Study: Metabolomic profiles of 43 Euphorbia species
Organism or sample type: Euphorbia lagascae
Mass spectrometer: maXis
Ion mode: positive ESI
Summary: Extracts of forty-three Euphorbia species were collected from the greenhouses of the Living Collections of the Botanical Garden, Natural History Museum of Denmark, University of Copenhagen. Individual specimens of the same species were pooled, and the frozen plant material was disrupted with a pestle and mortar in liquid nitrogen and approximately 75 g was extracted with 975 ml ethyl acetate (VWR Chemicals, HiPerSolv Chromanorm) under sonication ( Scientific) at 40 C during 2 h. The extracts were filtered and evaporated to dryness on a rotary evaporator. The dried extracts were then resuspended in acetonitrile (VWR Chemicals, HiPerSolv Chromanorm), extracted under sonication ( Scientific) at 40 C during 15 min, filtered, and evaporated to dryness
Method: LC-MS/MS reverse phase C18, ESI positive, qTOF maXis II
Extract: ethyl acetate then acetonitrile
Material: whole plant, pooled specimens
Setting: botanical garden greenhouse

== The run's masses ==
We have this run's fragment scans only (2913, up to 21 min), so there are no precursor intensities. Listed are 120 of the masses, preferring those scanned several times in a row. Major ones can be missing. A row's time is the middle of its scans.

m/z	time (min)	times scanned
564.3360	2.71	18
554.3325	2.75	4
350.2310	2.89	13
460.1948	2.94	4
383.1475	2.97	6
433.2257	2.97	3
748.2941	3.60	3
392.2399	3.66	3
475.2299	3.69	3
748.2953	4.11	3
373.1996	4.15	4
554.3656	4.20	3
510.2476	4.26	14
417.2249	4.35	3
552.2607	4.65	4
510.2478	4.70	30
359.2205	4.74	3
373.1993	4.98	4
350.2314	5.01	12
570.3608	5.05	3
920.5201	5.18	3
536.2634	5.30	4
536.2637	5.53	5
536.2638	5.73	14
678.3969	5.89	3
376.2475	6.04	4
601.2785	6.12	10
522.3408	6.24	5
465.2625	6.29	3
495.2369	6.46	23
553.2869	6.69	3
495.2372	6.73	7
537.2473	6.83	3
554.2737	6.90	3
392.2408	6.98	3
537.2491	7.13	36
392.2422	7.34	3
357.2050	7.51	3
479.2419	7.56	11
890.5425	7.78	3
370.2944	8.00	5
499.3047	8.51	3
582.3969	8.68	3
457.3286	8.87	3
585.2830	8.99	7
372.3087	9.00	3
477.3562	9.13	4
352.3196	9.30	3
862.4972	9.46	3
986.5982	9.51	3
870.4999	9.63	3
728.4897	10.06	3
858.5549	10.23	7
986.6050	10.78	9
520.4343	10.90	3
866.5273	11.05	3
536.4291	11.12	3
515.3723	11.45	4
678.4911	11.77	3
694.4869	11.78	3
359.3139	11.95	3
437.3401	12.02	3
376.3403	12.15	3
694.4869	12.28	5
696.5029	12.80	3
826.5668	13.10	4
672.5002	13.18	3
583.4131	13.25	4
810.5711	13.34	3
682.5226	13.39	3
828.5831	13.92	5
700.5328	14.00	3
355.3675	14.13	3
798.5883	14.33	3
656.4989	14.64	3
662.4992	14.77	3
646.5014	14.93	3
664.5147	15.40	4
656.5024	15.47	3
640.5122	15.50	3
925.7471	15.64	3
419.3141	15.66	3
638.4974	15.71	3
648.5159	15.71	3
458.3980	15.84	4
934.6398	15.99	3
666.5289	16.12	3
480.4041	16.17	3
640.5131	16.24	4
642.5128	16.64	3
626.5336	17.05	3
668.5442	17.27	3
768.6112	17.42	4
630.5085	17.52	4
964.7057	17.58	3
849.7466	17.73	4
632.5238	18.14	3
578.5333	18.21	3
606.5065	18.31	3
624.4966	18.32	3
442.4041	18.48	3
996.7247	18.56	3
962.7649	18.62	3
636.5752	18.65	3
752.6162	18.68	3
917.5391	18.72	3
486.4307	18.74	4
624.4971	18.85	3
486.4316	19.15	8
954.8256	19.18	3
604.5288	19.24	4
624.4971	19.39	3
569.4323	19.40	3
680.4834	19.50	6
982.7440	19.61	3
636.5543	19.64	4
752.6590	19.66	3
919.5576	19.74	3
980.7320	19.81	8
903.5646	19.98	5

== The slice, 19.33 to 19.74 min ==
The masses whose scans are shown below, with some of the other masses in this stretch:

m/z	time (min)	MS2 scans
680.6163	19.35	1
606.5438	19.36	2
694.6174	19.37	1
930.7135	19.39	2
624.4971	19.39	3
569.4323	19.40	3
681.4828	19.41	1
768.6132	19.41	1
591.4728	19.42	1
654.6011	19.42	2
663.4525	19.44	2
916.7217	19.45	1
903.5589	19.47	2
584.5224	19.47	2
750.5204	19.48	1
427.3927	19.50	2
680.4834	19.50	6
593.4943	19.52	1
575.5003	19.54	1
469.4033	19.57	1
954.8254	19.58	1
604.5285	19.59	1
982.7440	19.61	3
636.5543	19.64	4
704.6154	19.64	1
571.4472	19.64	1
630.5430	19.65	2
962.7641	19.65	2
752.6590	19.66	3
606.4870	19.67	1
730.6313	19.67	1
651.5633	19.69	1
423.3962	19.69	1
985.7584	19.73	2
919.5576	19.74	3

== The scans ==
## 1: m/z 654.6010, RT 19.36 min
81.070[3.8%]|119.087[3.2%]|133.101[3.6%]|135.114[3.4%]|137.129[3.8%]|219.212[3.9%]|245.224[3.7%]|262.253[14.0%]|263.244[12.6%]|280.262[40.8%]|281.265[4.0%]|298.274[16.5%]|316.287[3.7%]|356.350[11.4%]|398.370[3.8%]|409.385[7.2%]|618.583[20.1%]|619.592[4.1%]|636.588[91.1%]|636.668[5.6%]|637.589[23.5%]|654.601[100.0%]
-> Tentatively the lipid Cer 40:1;O4 (C40H79NO5, [M+H]+). A better scan would help confirm this.
Assigned peaks: m/z 81.070 C6H9+ | m/z 245.224 C18H29+ | m/z 280.262 C18H34NO+ | m/z 356.350 C22H46NO2+ | m/z 636.588 C40H78NO4+ loss of H2O | m/z 654.601 C40H80NO5+ precursor

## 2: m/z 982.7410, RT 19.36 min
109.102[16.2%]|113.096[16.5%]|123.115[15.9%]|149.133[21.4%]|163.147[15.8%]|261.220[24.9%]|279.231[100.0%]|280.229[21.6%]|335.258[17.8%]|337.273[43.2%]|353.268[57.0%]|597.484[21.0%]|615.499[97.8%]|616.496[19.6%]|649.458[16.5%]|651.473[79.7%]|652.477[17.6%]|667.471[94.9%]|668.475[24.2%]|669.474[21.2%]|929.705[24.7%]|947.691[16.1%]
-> Fragments with one fitting formula: 163.147 C12H19+, 123.115 C9H15+, 113.096 C7H13O+.

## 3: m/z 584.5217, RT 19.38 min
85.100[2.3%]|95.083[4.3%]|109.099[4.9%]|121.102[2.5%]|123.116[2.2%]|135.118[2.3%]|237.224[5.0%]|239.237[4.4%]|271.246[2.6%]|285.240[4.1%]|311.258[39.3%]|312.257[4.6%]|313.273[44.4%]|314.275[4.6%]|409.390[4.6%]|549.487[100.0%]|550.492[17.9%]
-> Ion formula C35H70NO5+; adduct and structure open.
Assigned peaks: m/z 285.240 C17H33O3+ | m/z 311.258 C22H33N+• | m/z 313.273 C22H35N+• | m/z 549.487 C35H65O4+ loss of H2O + NH3

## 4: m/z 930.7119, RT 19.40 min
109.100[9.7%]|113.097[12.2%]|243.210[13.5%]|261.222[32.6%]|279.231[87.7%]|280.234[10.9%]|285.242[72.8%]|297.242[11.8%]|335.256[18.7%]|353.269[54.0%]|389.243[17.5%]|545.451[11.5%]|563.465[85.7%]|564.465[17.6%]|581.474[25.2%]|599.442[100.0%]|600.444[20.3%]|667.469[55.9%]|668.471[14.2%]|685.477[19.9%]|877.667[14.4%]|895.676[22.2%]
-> Fragments with one fitting formula: 109.100 C8H13+.

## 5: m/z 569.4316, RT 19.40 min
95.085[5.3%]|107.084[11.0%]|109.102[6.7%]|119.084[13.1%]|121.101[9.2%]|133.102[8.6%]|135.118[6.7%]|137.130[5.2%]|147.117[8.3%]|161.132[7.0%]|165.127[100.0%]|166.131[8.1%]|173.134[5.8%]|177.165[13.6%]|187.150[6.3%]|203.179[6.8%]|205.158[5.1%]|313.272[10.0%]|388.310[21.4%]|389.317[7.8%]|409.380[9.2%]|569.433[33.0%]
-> Fragments with one fitting formula: 119.084 C9H11+, 107.084 C8H11+, 95.085 C7H11+.

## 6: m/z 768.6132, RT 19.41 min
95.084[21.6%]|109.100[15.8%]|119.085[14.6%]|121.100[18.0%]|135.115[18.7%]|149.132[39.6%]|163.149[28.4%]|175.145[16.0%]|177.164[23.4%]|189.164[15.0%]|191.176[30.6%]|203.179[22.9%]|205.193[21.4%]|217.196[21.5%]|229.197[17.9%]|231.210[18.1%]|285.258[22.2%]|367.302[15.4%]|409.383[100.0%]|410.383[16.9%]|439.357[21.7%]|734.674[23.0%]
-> Fragments with one fitting formula: 119.085 C9H11+, 109.100 C8H13+, 95.084 C7H11+.

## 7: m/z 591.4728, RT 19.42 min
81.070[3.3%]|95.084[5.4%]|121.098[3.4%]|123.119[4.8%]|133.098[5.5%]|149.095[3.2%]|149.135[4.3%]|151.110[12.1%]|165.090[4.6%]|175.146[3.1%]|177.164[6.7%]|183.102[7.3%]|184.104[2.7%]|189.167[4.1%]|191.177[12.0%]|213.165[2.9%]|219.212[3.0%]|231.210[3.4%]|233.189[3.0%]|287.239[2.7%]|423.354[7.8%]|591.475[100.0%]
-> Fragments with one fitting formula: 149.095 C10H13O+, 81.070 C6H9+. Ranked ion formulas (unconfirmed): C38H64NaO3+, score 0.11.

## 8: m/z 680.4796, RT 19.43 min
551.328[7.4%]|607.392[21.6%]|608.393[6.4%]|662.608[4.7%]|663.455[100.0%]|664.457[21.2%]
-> Ion formula probably C42H67NO4P+. This ion alone may not settle the call.

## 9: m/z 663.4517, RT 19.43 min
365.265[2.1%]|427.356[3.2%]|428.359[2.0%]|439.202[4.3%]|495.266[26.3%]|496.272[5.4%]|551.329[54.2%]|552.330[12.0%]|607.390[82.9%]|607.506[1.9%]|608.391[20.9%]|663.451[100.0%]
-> Ion formula probably C42H64O4P+. The call may need more than this one scan.

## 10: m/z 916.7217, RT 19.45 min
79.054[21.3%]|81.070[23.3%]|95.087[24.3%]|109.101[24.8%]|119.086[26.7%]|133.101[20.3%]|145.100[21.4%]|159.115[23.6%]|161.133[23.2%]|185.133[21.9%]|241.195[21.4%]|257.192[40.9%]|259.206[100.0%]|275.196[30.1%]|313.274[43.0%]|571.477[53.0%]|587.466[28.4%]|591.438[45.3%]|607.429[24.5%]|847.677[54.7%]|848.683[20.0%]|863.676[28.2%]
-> Fragments with one fitting formula: 159.115 C12H15+, 145.100 C11H13+, 81.070 C6H9+, 79.054 C6H7+.

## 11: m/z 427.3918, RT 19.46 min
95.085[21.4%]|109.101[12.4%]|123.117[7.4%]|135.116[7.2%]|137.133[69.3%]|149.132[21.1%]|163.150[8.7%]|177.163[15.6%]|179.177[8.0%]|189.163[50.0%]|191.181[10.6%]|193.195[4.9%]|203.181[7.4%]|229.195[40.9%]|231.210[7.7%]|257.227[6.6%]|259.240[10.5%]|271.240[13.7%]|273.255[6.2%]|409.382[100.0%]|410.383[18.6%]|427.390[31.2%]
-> Likely formula C30H50O ([M+H]+, ion C30H51O+).
Assigned peaks: m/z 95.085 C7H11+ | m/z 109.101 C8H13+ | m/z 177.163 C13H21+ | m/z 179.177 C13H23+ | m/z 189.163 C14H21+ | m/z 193.195 C14H25+ | m/z 231.210 C17H27+ | m/z 259.240 C19H31+ | m/z 271.240 C20H31+ | m/z 273.255 C20H33+ | m/z 409.382 C30H49+ loss of H2O | m/z 427.390 C30H51O+ precursor

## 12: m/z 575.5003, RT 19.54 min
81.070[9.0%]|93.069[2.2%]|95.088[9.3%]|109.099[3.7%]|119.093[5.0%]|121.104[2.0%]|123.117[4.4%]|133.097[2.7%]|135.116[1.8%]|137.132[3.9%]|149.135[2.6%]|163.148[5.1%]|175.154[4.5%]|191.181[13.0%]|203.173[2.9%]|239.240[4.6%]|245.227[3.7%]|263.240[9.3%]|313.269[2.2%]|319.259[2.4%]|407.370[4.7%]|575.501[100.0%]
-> Fragments with one fitting formula: 163.148 C12H19+, 137.132 C10H17+, 93.069 C7H9+, 81.070 C6H9+.

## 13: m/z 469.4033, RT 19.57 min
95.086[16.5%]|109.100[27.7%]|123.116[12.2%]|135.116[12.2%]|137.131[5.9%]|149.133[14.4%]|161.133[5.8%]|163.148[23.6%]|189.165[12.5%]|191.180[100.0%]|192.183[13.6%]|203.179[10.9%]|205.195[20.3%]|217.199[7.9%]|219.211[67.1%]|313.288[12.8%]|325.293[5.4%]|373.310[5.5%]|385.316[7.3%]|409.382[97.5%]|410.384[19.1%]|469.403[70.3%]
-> Fragments with one fitting formula: 137.131 C10H17+, 123.116 C9H15+, 109.100 C8H13+.

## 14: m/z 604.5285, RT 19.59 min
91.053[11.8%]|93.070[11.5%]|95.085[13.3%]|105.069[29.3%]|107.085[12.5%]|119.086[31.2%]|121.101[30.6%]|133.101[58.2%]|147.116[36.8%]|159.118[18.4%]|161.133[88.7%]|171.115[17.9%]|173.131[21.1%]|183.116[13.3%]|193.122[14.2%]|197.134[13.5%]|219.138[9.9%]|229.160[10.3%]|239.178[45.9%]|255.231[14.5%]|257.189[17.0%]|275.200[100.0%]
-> Likely formula C38H66O4 ([M+NH4]+, ion C38H70NO4+).

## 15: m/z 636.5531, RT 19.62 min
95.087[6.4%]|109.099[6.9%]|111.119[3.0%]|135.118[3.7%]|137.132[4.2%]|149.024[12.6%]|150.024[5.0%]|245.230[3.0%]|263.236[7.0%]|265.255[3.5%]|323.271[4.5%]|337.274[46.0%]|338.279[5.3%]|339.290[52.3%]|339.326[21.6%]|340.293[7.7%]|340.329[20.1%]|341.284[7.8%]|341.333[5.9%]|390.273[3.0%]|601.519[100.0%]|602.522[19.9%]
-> Ion formula C39H74NO5+; adduct and structure open. A better scan would help confirm this.

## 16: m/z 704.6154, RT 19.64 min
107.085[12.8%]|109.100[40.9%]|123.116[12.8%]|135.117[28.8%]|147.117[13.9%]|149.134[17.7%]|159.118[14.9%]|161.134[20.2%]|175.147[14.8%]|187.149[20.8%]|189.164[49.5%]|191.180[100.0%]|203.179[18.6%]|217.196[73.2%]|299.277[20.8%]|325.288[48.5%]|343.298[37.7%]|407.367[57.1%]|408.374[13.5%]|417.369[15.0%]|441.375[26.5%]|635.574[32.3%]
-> Fragments with one fitting formula: 123.116 C9H15+, 109.100 C8H13+, 107.085 C8H11+.

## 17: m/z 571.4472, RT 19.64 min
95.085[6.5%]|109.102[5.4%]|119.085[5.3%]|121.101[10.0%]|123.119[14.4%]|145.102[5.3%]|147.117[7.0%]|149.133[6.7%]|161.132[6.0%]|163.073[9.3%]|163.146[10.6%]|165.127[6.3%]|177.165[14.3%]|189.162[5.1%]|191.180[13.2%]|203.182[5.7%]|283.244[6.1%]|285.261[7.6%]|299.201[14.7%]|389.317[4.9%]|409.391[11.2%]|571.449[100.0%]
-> Precursor loses C6H10O5 to 409.391. Fragments with one fitting formula: 165.127 C11H17O+, 163.146 C12H19+, 119.085 C9H11+, 95.085 C7H11+.

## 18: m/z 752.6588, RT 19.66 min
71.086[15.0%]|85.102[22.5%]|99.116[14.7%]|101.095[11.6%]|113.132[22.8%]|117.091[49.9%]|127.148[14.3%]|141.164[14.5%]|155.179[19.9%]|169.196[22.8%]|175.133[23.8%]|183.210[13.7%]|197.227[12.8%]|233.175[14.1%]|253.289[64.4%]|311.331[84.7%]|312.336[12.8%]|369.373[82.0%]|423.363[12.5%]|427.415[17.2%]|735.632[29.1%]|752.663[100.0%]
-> Fragments with one fitting formula: 155.179 C11H23+, 127.148 C9H19+, 113.132 C8H17+, 101.095 C6H13O+, 99.116 C7H15+, 71.086 C5H11+.

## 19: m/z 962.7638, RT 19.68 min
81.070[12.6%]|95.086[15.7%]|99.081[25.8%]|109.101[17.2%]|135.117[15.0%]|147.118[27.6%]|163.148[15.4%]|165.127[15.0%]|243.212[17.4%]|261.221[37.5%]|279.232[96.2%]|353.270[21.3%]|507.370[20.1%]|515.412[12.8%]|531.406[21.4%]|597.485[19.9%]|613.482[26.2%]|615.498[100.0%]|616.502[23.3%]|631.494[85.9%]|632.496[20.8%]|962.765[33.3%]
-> Fragments with one fitting formula: 109.101 C8H13+, 99.081 C6H11O+, 95.086 C7H11+.

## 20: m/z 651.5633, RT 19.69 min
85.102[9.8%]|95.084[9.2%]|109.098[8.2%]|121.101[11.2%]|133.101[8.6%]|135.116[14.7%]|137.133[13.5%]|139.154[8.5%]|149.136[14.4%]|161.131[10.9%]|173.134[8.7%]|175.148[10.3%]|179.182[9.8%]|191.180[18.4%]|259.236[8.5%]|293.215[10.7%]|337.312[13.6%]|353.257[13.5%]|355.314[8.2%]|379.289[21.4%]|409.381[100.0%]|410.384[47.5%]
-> Ion formula probably C39H75N2O5+. This ion alone may not settle the call.

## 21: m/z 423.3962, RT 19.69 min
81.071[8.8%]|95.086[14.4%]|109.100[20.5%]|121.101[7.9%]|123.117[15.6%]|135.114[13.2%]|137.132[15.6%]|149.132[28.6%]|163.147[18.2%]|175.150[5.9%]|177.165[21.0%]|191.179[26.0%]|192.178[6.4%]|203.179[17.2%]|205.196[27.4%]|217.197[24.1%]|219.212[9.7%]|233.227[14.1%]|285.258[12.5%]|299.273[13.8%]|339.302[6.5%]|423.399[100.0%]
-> Fragments with one fitting formula: 163.147 C12H19+, 123.117 C9H15+, 109.100 C8H13+.

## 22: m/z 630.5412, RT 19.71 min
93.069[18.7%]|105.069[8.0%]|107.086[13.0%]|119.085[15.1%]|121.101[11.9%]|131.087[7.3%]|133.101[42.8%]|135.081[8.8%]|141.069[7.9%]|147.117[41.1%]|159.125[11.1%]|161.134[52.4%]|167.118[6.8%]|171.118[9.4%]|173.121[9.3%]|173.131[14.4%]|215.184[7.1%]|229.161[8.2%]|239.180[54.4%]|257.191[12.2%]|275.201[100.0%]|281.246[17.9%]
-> Fragments with one fitting formula: 173.131 C13H17+, 167.118 C9H15N2O+, 141.069 C11H9+, 119.085 C9H11+, 105.069 C8H9+, 93.069 C7H9+.

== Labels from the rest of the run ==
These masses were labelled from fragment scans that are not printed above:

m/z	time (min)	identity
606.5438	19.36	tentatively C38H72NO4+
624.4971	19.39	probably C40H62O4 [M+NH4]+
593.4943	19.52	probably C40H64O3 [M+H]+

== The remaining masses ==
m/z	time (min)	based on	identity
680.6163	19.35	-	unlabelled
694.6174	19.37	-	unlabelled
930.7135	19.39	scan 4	unlabelled
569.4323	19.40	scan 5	unlabelled
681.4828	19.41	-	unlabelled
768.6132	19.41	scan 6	unlabelled
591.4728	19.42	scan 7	unlabelled
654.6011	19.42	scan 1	tentatively Cer 40:1;O4, C40H79NO5 [M+H]+
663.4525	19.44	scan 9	tentatively C42H64O4P+
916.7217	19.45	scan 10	unlabelled
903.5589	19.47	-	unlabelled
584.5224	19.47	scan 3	C35H70NO5+
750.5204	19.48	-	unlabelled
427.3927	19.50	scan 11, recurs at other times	probably C30H50O [M+H]+ (perhaps background, or a peak's tail)
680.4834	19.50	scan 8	tentatively C42H67NO4P+
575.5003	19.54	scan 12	unlabelled
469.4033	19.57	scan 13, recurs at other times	unlabelled (perhaps background, or a peak's tail)
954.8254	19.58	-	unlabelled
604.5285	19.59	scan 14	probably C38H66O4 [M+NH4]+
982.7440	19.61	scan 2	unlabelled
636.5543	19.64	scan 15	probably C39H74NO5+
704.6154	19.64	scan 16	unlabelled
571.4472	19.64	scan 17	unlabelled
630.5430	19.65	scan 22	unlabelled
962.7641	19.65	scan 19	unlabelled
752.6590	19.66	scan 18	unlabelled
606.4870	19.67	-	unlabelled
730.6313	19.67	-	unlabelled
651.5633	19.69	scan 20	tentatively C39H75N2O5+
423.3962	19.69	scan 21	unlabelled
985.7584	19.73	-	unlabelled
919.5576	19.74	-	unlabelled